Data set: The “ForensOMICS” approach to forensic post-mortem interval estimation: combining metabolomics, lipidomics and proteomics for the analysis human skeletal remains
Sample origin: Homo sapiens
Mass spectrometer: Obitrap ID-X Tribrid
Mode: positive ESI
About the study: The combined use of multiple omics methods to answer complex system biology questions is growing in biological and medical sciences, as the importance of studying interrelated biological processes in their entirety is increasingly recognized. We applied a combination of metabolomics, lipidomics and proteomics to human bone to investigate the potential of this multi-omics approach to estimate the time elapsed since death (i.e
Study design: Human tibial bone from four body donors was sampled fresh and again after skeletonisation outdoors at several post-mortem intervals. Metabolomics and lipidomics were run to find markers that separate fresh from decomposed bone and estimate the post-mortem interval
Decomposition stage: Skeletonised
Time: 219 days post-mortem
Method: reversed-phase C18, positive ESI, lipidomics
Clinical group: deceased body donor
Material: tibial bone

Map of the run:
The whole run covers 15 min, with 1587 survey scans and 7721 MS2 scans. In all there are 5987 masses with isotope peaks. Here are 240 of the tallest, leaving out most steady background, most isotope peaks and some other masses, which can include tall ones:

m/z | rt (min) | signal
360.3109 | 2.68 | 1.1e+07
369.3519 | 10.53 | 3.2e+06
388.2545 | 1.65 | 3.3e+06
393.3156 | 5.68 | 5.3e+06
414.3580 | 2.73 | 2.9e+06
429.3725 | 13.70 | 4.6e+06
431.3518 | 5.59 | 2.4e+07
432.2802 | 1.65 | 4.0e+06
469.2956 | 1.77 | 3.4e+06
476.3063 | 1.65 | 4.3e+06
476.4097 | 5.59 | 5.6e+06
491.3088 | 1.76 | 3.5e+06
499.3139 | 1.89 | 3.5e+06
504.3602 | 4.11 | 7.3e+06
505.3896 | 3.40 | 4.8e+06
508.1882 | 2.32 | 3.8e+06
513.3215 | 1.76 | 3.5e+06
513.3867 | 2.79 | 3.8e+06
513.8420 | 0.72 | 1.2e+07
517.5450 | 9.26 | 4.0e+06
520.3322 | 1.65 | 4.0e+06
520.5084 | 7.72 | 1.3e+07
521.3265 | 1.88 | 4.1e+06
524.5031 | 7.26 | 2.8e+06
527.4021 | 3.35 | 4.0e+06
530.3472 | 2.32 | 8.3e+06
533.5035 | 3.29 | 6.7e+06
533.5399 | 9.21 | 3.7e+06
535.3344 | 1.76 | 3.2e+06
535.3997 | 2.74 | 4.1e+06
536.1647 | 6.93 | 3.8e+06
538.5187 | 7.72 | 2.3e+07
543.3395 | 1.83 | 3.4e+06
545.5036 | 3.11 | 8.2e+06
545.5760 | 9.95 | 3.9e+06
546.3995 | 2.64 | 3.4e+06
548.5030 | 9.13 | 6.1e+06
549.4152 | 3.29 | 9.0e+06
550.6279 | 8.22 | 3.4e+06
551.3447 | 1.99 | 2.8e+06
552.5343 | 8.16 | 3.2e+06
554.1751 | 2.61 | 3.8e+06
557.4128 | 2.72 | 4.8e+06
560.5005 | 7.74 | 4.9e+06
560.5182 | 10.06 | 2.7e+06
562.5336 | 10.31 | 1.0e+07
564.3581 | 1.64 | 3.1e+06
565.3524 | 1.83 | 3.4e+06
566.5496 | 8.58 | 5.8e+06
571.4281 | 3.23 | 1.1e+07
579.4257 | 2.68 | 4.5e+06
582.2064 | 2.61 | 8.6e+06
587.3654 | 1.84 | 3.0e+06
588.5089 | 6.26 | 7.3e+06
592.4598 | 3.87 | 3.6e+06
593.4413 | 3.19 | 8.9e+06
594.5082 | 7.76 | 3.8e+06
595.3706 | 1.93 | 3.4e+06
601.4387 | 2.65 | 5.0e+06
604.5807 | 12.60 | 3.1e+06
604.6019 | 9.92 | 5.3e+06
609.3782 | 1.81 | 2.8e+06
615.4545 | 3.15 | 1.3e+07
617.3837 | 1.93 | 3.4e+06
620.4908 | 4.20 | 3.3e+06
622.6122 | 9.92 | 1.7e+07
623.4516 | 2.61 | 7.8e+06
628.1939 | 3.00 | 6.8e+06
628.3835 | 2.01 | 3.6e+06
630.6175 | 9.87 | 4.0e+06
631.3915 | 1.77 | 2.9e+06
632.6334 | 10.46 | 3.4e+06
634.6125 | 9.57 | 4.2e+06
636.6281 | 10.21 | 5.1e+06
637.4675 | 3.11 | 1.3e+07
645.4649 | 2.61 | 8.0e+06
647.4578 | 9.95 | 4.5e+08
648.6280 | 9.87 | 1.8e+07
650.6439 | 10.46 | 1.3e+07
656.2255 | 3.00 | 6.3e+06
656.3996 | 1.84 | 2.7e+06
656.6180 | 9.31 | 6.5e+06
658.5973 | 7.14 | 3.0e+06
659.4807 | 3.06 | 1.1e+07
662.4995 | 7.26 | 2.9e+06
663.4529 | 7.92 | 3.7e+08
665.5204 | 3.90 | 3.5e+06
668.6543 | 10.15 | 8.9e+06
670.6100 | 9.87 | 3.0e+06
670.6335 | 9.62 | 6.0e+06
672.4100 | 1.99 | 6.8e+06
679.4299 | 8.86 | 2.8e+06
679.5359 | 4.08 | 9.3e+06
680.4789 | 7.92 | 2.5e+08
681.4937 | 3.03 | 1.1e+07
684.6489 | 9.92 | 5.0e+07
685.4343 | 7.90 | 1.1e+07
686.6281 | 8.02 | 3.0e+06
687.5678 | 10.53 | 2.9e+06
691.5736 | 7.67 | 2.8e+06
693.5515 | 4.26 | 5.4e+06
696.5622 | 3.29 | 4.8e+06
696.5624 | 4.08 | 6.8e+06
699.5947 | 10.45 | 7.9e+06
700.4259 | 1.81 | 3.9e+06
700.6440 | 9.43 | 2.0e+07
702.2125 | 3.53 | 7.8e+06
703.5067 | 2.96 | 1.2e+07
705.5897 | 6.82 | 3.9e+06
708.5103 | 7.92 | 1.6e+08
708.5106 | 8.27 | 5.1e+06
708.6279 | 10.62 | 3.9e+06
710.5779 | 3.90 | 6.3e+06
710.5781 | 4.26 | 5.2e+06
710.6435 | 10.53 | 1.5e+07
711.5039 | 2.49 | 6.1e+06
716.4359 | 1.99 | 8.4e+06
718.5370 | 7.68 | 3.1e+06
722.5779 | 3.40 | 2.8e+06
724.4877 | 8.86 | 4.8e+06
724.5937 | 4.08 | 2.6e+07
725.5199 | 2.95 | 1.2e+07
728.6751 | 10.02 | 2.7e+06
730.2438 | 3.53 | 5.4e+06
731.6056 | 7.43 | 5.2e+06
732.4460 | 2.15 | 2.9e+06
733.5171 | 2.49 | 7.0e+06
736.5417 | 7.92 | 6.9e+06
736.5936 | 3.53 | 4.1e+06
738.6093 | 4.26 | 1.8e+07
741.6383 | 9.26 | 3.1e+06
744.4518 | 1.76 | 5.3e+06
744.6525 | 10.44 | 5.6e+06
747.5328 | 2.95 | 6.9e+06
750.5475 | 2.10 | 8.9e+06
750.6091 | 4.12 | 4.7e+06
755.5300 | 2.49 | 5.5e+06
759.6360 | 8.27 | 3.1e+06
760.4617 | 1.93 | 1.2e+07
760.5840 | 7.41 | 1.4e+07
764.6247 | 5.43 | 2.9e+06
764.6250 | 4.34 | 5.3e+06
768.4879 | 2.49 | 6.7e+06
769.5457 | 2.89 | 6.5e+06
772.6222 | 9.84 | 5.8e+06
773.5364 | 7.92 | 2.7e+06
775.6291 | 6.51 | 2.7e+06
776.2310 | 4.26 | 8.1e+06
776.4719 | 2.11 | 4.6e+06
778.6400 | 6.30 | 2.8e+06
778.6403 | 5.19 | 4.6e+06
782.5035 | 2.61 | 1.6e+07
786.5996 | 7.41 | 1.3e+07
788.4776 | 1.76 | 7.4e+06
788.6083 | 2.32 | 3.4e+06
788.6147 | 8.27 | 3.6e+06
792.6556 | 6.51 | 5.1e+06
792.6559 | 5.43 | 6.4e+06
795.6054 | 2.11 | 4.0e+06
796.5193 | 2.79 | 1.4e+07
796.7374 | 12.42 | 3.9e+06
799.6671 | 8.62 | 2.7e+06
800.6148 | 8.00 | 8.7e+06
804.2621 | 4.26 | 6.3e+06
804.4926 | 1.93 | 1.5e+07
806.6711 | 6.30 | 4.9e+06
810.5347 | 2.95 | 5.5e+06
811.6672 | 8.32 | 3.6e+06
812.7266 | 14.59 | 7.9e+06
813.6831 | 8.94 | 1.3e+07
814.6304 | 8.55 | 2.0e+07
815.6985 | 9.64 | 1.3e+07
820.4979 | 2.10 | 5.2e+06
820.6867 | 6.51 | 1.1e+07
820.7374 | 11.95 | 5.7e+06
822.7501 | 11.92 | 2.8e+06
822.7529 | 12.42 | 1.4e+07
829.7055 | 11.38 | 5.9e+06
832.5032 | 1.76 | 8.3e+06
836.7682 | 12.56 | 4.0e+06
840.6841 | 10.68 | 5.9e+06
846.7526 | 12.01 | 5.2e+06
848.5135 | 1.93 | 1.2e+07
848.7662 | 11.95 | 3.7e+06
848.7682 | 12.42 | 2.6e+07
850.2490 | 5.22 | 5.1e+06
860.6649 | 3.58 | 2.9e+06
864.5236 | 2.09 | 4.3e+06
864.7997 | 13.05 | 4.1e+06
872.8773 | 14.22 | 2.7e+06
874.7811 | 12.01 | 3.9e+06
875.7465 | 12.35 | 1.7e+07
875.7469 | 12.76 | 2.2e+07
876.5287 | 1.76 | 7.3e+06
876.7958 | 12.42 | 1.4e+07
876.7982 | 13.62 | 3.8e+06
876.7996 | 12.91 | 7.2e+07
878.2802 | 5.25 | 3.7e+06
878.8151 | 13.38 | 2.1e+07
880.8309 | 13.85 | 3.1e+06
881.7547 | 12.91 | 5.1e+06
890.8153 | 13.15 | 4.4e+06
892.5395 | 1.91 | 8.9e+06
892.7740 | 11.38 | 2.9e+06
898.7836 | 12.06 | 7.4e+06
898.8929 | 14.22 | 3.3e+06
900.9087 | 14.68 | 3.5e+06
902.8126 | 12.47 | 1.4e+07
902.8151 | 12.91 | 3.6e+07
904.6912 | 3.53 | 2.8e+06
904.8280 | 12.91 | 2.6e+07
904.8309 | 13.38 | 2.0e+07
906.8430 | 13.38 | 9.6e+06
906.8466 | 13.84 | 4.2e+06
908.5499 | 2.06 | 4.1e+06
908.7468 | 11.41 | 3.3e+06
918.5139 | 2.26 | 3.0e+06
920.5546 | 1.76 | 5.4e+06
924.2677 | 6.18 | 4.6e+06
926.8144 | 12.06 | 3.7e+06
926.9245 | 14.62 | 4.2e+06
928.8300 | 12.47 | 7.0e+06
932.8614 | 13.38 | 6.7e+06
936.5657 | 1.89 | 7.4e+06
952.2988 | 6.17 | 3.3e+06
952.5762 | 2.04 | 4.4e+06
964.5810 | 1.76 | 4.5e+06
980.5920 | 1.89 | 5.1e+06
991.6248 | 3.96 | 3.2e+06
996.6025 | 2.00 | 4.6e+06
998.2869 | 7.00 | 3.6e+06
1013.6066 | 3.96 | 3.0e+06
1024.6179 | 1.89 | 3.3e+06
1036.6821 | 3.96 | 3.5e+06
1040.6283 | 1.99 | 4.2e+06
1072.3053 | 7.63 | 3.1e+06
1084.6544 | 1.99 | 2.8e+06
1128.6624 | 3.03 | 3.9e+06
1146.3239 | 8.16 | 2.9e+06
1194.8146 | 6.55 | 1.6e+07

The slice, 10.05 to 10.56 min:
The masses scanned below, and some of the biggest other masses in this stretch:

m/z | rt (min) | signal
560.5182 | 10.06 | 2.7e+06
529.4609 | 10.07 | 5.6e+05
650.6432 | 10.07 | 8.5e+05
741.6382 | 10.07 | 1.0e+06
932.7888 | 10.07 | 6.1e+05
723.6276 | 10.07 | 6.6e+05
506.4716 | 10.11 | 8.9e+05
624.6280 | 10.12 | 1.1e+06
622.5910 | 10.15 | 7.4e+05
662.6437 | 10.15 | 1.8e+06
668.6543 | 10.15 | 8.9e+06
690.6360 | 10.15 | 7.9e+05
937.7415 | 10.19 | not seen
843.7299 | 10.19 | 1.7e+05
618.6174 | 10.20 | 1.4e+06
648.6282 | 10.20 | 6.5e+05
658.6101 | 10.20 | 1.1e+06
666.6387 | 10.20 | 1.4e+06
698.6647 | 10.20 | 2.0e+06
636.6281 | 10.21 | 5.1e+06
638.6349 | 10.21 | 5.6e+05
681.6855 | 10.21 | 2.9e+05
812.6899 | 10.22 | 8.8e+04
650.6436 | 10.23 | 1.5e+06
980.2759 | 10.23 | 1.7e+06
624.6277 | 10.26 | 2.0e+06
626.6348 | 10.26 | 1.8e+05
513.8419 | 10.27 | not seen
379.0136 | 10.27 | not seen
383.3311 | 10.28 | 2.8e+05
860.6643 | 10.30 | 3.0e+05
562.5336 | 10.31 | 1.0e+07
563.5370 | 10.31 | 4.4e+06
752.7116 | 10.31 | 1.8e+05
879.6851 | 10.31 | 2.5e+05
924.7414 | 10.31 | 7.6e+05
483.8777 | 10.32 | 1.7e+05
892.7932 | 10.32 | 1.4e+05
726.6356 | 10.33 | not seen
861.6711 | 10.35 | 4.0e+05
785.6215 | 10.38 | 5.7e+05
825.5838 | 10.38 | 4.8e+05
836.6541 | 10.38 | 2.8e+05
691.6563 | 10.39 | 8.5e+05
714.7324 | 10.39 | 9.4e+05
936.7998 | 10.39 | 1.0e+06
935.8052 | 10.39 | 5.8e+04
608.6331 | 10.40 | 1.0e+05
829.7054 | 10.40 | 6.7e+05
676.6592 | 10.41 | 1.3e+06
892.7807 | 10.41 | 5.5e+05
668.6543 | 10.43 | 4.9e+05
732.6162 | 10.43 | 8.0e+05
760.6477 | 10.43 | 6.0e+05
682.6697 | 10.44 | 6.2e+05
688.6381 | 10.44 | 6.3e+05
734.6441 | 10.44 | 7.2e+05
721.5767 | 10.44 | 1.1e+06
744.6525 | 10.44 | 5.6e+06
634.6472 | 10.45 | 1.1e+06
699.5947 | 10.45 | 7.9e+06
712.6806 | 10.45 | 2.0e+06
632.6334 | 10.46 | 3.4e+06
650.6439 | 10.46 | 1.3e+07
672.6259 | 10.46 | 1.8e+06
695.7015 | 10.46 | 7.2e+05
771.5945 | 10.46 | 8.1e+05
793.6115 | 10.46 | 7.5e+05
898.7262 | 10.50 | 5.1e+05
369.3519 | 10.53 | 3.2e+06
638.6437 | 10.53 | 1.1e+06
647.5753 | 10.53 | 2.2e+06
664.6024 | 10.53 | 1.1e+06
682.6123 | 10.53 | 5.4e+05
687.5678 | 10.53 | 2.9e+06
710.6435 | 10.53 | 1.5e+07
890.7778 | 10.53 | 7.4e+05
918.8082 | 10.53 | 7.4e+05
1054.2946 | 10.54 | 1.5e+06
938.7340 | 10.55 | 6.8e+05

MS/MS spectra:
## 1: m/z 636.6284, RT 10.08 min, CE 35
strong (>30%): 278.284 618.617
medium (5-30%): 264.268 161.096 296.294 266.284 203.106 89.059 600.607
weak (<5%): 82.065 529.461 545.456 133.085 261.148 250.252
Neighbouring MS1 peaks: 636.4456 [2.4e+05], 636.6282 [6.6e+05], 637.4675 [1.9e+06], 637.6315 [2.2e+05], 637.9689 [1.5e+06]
C41H82NO3+; most likely C41H81NO3 as [M+H]+. No structure assigned. Confidence 0.98. Likely class: Sphingolipids.
Annotated peaks: 618.617 C41H80NO2+ (H2O lost); 600.607 C41H78NO+ (2 H2O lost); 296.294 C19H38NO+; 278.284 C19H36N+; 266.284 C18H36N+; 264.268 C18H34N+; 161.096 C11H13O+; 82.065 C5H8N+

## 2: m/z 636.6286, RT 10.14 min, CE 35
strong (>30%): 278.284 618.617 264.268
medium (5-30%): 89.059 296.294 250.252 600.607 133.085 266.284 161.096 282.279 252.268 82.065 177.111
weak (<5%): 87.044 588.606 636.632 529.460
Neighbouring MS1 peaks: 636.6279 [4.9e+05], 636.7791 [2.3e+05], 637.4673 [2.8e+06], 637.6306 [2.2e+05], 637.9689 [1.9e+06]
C41H82NO3+; most likely C41H81NO3 as [M+H]+. No structure assigned. Confidence 0.99. Likely class: Sphingolipids.
Annotated peaks: 636.632 precursor; 618.617 C41H80NO2+ (H2O lost); 600.607 C41H78NO+ (2 H2O lost); 588.606 C40H78NO+ (CH4O2 lost); 296.294 C19H38NO+; 282.279 C18H36NO+; 278.284 C19H36N+; 266.284 C18H36N+; 264.268 C18H34N+; 252.268 C17H34N+; 250.252 C17H32N+; 161.096 C11H13O+; 87.044 C4H7O2+; 82.065 C5H8N+

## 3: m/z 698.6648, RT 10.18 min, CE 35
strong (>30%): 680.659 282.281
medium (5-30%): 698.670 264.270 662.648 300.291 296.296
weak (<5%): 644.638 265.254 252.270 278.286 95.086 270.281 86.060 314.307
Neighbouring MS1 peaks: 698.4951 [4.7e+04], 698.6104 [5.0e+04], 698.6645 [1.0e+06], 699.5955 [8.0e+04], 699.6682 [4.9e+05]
Tentative composition C43H88NO5+. A better scan would help confirm this.

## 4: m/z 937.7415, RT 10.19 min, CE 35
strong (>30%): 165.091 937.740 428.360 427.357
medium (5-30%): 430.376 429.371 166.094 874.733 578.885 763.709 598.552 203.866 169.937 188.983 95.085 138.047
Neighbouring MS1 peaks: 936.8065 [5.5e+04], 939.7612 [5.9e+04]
Tentative composition C57H102NaO8+.
Annotated peaks: 937.740 precursor; 874.733 C56H99NaO5+•; 429.371 C29H49O2+; 427.357 C29H47O2+; 165.091 C10H13O2+; 95.085 C7H11+

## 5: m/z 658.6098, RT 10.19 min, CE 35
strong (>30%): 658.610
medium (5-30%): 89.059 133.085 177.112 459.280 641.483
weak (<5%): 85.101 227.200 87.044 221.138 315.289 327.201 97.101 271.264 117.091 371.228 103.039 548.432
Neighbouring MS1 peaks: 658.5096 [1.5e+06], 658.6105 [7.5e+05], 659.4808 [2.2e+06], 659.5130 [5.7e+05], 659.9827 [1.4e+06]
Appears at about the same time as scan 1, and the two masses fit one molecule, C41H81NO3, as [M+H]+ there and [M+Na]+ here. Lipid Cer 41:1;O2 (C41H81NO3, [M+Na]+); chains and positions are not fixed. This ion alone may not settle the call. Confidence 0.93.
Annotated peaks: 658.610 precursor; 315.289 C19H39O3+; 227.200 C14H27O2+; 117.091 C6H13O2+; 103.039 C4H7O3+; 97.101 C7H13+; 87.044 C4H7O2+; 85.101 C6H13+

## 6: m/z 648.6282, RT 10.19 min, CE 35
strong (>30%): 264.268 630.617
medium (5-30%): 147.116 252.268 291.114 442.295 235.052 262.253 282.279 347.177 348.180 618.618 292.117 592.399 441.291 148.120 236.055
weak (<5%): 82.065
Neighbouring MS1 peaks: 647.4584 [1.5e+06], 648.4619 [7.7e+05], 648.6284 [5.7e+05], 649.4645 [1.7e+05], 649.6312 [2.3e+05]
C42H82NO3+; most likely C42H81NO3 as [M+H]+. No structure assigned. Confidence 0.98. Likely class: Sphingolipids.
Annotated peaks: 630.617 C42H80NO2+ (H2O lost); 618.618 C41H80NO2+ (CH2O lost); 282.279 C18H36NO+; 264.268 C18H34N+; 262.253 C18H32N+; 252.268 C17H34N+; 147.116 C11H15+

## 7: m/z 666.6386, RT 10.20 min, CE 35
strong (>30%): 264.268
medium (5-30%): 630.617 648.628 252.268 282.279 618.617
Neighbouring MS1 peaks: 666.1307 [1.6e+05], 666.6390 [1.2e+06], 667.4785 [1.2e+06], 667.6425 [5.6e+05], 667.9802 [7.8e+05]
Tentative: Cer 42:1;O3 (C42H83NO4, [M+H]+).
Annotated peaks: 648.628 C42H82NO3+ (H2O lost); 630.617 C42H80NO2+ (2 H2O lost); 618.617 C41H80NO2+ (CH4O2 lost); 282.279 C18H36NO+; 264.268 C18H34N+; 252.268 C17H34N+

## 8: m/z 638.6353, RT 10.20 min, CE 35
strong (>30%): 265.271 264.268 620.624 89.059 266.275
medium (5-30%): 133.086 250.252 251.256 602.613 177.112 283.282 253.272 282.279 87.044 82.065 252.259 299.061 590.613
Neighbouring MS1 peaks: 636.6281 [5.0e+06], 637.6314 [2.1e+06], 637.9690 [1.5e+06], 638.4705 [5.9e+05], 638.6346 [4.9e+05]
The ion is C41H82NO3+. The selected precursor is its M+2 isotope peak. The spectrum may be mixed.

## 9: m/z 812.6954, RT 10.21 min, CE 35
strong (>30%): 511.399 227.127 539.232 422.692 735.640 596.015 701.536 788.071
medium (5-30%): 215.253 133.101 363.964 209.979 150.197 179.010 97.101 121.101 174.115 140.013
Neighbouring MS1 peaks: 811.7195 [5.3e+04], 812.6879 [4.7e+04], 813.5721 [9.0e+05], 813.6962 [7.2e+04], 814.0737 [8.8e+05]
By mass alone: 121.101 C9H13+, 97.101 C7H13+. No confident formula. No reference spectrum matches.

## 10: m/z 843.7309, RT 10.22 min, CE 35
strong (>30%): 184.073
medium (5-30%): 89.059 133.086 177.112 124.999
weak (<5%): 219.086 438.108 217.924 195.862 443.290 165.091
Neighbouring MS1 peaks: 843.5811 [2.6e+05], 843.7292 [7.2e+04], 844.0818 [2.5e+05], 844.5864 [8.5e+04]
Lipid SM 44:1;O2 (C49H99N2O6P, [M+H]+); chains and positions are not fixed. Confidence 0.99.
Annotated peaks: 184.073 C5H15NO4P+; 124.999 C2H6O4P+

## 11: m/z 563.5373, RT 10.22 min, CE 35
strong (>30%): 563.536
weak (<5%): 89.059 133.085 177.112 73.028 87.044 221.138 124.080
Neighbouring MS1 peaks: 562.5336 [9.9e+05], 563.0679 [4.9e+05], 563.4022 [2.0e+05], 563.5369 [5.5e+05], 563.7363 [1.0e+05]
By mass alone: 89.059 C4H9O2+, 87.044 C4H7O2+, 73.028 C3H5O2+. Often a marker: 89.059 (polyethylene glycol unit); isomers are possible. No confident formula. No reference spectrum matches. The spectrum may be mixed.

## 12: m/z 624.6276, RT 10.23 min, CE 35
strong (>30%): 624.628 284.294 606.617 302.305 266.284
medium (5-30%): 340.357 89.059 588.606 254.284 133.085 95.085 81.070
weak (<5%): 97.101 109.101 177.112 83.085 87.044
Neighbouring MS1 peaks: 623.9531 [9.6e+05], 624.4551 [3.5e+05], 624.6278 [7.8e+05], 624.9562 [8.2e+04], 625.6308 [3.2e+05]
C40H81NO3, seen as [M+H]+: Cer 40:0;O2. (ceramide).
Annotated peaks: 624.628 precursor; 606.617 C40H80NO2+ (H2O lost); 588.606 C40H78NO+ (2 H2O lost); 340.357 C22H46NO+; 302.305 C18H40NO2+; 284.294 C18H38NO+; 266.284 C18H36N+; 254.284 C17H36N+; 109.101 C8H13+; 97.101 C7H13+; 95.085 C7H11+

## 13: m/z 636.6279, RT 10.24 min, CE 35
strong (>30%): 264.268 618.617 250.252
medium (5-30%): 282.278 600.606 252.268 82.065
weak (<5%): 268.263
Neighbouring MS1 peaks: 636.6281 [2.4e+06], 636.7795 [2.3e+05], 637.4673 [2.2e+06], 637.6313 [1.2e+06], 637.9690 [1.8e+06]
Appears at about the same time as scan 5, and together they fit one molecule, C41H81NO3, as [M+Na]+ there and [M+H]+ here. ceramide; Cer 41:1;O2; C41H81NO3; [M+H]+.
Annotated peaks: 618.617 C41H80NO2+ (H2O lost); 600.606 C41H78NO+ (2 H2O lost); 282.278 C18H36NO+; 264.268 C18H34N+; 252.268 C17H34N+; 250.252 C17H32N+; 82.065 C5H8N+

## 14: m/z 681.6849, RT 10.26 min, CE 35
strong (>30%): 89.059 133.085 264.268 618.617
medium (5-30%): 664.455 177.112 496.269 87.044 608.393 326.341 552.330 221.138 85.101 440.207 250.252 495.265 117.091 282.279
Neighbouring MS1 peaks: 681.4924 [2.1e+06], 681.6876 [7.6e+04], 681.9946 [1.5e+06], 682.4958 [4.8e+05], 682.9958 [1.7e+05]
Probably Cer 43:1;O2, C43H85NO3, as [M+NH4]+. Confidence 0.82. The spectrum may be mixed.
Annotated peaks: 618.617 C41H80NO2+; 326.341 C21H44NO+; 282.279 C18H36NO+; 264.268 C18H34N+; 250.252 C17H32N+; 117.091 C6H13O2+; 87.044 C4H7O2+; 85.101 C6H13+

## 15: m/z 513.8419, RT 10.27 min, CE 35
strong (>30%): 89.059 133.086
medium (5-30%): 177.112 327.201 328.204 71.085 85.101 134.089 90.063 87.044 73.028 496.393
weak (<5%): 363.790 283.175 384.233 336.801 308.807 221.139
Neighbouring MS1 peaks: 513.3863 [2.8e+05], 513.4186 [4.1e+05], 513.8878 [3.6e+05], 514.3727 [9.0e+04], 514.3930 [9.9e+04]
By mass alone: 89.059 C4H9O2+, 87.044 C4H7O2+, 85.101 C6H13+, 73.028 C3H5O2+, 71.085 C5H11+. Often a marker: 89.059 (polyethylene glycol unit); isomers are possible. No confident formula. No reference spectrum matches.

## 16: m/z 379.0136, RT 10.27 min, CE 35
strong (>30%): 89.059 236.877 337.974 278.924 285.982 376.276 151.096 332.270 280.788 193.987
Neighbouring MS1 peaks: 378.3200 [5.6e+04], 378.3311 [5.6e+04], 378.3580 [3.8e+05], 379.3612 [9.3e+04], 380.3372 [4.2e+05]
Reads as inorganic or metal-containing ion. Confidence 0.65.

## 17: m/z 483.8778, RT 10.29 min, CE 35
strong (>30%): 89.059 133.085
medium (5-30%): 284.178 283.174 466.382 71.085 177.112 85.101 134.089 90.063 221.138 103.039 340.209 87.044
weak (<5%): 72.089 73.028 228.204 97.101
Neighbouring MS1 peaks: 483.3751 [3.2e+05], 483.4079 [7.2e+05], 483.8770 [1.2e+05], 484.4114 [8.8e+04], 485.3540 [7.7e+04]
By mass alone: 103.039 C4H7O3+, 89.059 C4H9O2+, 87.044 C4H7O2+, 85.101 C6H13+, 71.085 C5H11+. Often a marker: 89.059 (polyethylene glycol unit); isomers are possible. No confident formula. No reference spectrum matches. The spectrum may be mixed.

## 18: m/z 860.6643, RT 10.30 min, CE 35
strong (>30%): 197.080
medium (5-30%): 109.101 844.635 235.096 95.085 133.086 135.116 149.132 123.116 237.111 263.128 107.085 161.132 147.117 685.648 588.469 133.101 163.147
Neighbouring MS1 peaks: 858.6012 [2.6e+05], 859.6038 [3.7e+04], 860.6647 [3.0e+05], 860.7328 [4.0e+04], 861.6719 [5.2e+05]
By mass alone: 163.147 C12H19+, 161.132 C12H17+, 149.132 C11H17+, 147.117 C11H15+, 135.116 C10H15+, 123.116 C9H15+, 109.101 C8H13+, 107.085 C8H11+, 95.085 C7H11+. No confident formula. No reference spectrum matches.

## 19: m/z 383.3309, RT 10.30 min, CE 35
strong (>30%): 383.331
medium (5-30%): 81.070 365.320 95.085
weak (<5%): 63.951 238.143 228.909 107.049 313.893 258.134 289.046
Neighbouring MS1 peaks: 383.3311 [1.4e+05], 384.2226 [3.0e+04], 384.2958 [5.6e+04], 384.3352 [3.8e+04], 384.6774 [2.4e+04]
Tentative composition C27H43O+. Confidence 0.71.
Annotated peaks: 383.331 precursor; 365.320 C27H41+ (H2O lost); 107.049 C7H7O+; 95.085 C7H11+; 81.070 C6H9+

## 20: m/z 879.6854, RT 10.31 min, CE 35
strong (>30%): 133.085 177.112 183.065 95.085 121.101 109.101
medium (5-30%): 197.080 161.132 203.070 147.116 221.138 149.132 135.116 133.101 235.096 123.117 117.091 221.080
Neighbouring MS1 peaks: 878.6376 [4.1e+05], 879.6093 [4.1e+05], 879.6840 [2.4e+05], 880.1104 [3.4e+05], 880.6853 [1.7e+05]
By mass alone: 161.132 C12H17+, 149.132 C11H17+, 147.116 C11H15+, 135.116 C10H15+, 123.117 C9H15+, 121.101 C9H13+, 117.091 C6H13O2+, 109.101 C8H13+, 95.085 C7H11+. No confident formula. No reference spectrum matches. The spectrum may be mixed.

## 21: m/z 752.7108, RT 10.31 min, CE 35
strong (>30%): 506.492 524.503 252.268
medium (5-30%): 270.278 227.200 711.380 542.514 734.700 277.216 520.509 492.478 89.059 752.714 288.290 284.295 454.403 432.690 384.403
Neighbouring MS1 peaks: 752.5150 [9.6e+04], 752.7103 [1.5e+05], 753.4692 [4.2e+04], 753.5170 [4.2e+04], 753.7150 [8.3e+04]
Tentatively CCCCCCCCCCCCCCC(O)C(CO)NC(=O)CC(CCCCCCCCCCCCC)OC(=O)CCCCCCCCCCCCC or a related isomer (C47H93NO5, [M+H]+). Confidence 0.59.
Annotated peaks: 752.714 precursor; 734.700 C47H92NO4+ (H2O lost); 542.514 C33H68NO4+; 524.503 C33H66NO3+; 520.509 C34H66NO2+; 506.492 C33H64NO2+; 288.290 C17H38NO2+; 284.295 C18H38NO+; 277.216 C18H29O2+; 270.278 C17H36NO+; 252.268 C17H34N+; 227.200 C14H27O2+

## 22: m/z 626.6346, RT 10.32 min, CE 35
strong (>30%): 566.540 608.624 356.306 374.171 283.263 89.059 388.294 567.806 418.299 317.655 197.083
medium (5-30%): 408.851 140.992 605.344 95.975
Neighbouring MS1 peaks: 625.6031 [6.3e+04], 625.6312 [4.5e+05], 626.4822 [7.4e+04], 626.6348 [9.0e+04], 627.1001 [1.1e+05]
The ion is C40H82NO3+. The selected precursor is its M+2 isotope peak. The spectrum may be mixed.

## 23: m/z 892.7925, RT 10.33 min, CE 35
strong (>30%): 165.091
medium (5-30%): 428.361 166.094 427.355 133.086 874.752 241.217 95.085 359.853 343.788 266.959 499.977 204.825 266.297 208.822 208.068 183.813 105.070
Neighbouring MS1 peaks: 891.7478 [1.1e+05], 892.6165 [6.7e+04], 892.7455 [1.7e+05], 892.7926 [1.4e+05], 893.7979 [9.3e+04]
C55H106NO7+; most likely C55H102O7 as [M+NH4]+. No structure assigned. A better scan would help confirm this. Confidence 0.75. The spectrum may be mixed.
Annotated peaks: 427.355 C29H47O2+; 165.091 C10H13O2+; 105.070 C8H9+; 95.085 C7H11+

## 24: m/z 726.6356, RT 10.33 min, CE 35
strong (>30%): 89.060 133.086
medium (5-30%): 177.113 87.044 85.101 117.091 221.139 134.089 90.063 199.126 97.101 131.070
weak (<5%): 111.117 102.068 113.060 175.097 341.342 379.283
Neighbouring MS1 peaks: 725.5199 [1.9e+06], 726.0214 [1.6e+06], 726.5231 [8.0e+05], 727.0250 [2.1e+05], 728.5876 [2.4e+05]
By mass alone: 131.070 C6H11O3+, 97.101 C7H13+, 89.060 C4H9O2+, 87.044 C4H7O2+, 85.101 C6H13+. Often a marker: 89.060 (polyethylene glycol unit); isomers are possible. No confident formula. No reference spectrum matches.

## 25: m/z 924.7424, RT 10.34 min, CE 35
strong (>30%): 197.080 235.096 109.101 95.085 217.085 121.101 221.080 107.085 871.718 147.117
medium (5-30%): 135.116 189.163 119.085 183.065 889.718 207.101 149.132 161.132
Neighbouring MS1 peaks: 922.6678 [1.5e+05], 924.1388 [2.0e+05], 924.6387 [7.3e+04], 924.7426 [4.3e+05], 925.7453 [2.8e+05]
By mass alone: 161.132 C12H17+, 149.132 C11H17+, 147.117 C11H15+, 135.116 C10H15+, 121.101 C9H13+, 119.085 C9H11+, 109.101 C8H13+, 107.085 C8H11+, 95.085 C7H11+. No confident formula. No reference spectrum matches.

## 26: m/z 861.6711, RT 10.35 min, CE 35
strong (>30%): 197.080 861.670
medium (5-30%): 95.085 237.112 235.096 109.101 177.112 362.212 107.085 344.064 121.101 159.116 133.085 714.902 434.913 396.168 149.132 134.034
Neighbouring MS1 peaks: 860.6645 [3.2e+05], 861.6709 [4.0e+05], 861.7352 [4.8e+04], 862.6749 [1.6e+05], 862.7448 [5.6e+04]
By mass alone: 159.116 C12H15+, 149.132 C11H17+, 121.101 C9H13+, 109.101 C8H13+, 107.085 C8H11+, 95.085 C7H11+. No confident formula. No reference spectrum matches.

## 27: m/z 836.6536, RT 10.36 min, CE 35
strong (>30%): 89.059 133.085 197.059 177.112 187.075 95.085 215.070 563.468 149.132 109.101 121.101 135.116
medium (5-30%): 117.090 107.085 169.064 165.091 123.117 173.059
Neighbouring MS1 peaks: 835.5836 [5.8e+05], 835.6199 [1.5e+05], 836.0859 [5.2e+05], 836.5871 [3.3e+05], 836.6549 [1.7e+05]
By mass alone: 165.091 C10H13O2+, 149.132 C11H17+, 135.116 C10H15+, 123.117 C9H15+, 121.101 C9H13+, 117.090 C6H13O2+, 109.101 C8H13+, 107.085 C8H11+, 95.085 C7H11+, 89.059 C4H9O2+. Often a marker: 89.059 (polyethylene glycol unit); isomers are possible. No confident formula. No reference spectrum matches. The spectrum may be mixed.

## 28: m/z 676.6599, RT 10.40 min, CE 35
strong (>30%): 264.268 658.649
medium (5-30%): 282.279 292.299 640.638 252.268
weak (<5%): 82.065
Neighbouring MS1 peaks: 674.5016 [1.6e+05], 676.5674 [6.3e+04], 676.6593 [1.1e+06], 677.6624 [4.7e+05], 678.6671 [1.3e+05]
[M+H]+ of Cer 18:1;O2/26:1, C44H85NO3 (rule-based lipid annotation).
Annotated peaks: 658.649 C44H84NO2+ (H2O lost); 640.638 C44H82NO+ (2 H2O lost); 292.299 C20H38N+; 282.279 C18H36NO+; 264.268 C18H34N+; 252.268 C17H34N+

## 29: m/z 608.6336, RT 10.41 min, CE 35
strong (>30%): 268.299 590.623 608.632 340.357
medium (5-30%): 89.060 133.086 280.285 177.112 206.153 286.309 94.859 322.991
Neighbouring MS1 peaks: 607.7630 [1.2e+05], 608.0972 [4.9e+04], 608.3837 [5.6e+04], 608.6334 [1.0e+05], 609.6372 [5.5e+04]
C40H82NO2+; most likely C40H81NO2 as [M+H]+. No structure assigned. Confidence 0.92.
Annotated peaks: 608.632 precursor; 590.623 C40H80NO+ (H2O lost); 340.357 C22H46NO+; 286.309 C18H40NO+; 268.299 C18H38N+
Structure candidates for C40H81NO2 [M+H]+, most likely first: N-[(2S,3R)-3-hydroxyoctadecan-2-yl]docosanamide, CCCCCCCCCCCCCCCCCCCCCC(=O)NC(C)C(O)CCCCCCCCCCCCCCC, p=0.17; something else, p=0.83

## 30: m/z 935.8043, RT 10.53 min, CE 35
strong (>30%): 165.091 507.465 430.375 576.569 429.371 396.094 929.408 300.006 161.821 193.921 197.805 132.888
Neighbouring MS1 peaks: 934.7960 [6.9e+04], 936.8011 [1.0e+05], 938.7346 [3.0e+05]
Tentative composition C61H107O6+. A better scan would help confirm this.

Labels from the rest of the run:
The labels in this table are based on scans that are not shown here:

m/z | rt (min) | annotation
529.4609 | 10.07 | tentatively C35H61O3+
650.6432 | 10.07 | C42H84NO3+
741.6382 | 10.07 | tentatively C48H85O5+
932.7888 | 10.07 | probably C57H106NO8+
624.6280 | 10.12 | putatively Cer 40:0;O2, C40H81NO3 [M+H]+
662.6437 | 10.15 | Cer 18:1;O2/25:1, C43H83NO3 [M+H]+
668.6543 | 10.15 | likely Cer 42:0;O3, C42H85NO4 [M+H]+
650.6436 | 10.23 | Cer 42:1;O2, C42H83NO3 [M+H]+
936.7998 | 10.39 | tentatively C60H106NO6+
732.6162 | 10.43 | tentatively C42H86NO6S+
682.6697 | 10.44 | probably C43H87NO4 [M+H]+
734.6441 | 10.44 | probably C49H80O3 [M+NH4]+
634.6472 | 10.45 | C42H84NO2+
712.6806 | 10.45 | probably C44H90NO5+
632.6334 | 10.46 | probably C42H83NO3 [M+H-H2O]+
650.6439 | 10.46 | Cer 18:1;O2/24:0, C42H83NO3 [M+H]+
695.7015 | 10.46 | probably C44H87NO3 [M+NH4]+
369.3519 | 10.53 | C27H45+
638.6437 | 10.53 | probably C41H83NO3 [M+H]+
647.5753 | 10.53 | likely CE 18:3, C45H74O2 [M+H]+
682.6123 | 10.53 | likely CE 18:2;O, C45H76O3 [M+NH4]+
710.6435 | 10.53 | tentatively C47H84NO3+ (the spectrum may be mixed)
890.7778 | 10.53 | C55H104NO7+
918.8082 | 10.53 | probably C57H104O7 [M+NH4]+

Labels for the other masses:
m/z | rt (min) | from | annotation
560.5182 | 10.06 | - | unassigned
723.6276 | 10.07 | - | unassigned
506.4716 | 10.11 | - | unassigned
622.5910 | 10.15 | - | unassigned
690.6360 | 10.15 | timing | probably [M+Na]+ of the molecule that gives 668.6543 (likely Cer 42:0;O3)
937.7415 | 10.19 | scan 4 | tentatively C57H102NaO8+ (not in the survey scan, so doubtful)
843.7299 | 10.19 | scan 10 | SM 44:1;O2, C49H99N2O6P [M+H]+
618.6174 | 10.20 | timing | probably [M+H-H2O]+ of the molecule that gives 636.6281 (Cer 41:1;O2)
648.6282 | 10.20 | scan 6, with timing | probably [M+H-H2O]+ of the molecule that gives 666.6387 (tentatively Cer 42:1;O3 or an isomer)
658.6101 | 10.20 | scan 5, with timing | probably [M+Na]+ of the molecule that gives 636.6281 (Cer 41:1;O2)
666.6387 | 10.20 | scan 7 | tentatively Cer 42:1;O3 or an isomer, C42H83NO4 [M+H]+
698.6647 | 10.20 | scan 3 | tentatively C43H88NO5+
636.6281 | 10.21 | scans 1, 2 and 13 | Cer 41:1;O2, C41H81NO3 [M+H]+
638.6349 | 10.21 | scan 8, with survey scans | probably an isotope peak of 636.6281
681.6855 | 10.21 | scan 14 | likely Cer 43:1;O2, C43H85NO3 [M+NH4]+ (the spectrum may be mixed)
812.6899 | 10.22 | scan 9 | unassigned
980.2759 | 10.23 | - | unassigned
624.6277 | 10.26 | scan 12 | putatively Cer 40:0;O2, C40H81NO3 [M+H]+
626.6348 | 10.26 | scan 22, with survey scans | probably an isotope peak of 624.6277
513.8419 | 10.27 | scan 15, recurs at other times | unassigned (perhaps background, or a peak's tail)
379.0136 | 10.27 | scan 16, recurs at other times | probably an inorganic or metal-containing ion (not in the survey scan, so doubtful) (perhaps background, or a peak's tail)
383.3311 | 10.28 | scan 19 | tentatively C27H43O+
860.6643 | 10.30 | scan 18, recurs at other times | unassigned (perhaps background, or a peak's tail)
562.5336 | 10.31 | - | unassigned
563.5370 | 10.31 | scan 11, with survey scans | probably an isotope peak of 562.5336
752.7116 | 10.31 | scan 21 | tentatively CCCCCCCCCCCCCCC(O)C(CO)NC(=O)CC(CCCCCCCCCCCCC)OC(=O)CCCCCCCCCCCCC or an isomer, C47H93NO5 [M+H]+
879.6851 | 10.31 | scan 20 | unassigned
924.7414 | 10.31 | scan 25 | unassigned
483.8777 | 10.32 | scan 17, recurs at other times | unassigned (perhaps background, or a peak's tail)
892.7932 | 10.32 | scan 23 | probably C55H102O7 [M+NH4]+ (the spectrum may be mixed)
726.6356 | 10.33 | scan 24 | unassigned
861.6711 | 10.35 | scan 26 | unassigned
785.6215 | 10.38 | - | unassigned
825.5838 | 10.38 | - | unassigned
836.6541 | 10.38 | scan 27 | unassigned
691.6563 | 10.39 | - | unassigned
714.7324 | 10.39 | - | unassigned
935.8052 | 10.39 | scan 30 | tentatively C61H107O6+
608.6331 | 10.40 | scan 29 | probably C40H81NO2 [M+H]+
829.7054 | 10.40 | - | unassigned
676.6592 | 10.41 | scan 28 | Cer 18:1;O2/26:1, C44H85NO3 [M+H]+
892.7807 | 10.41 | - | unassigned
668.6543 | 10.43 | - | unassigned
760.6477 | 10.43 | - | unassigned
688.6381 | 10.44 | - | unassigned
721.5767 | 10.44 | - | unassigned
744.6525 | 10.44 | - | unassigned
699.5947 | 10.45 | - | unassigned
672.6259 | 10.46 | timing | probably [M+Na]+ of the molecule that gives 650.6439 (Cer 18:1;O2/24:0)
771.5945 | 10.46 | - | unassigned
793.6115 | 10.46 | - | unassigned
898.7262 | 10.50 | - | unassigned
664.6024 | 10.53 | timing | probably [M+NH4]+ of the molecule that gives 647.5753 (likely CE 18:3)
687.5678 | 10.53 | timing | probably [M+Na]+ of the molecule that gives 682.6123 (likely CE 18:2;O)
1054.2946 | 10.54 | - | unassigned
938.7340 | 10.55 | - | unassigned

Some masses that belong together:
- At 10.15 min, 2 masses probably come from one molecule, likely Cer 42:0;O3 (C42H85NO4): 668.6543 [M+H]+ and 690.6360 [M+Na]+.
- At 10.20 min, 2 masses probably come from one molecule, tentatively Cer 42:1;O3 or an isomer (C42H83NO4): 666.6387 [M+H]+ and 648.6282 [M+H-H2O]+.
- At 10.21 min, 3 masses probably come from one molecule, Cer 41:1;O2 (C41H81NO3): 636.6281 [M+H]+, 658.6101 [M+Na]+ and 618.6174 [M+H-H2O]+.
- At 10.46 min, 2 masses probably come from one molecule, Cer 18:1;O2/24:0 (C42H83NO3): 650.6439 [M+H]+ and 672.6259 [M+Na]+.
- At 10.53 min, 2 masses probably come from one molecule, likely CE 18:3 (C45H74O2): 647.5753 [M+H]+ and 664.6024 [M+NH4]+.
- At 10.53 min, 2 masses probably come from one molecule, likely CE 18:2;O (C45H76O3): 682.6123 [M+NH4]+ and 687.5678 [M+Na]+.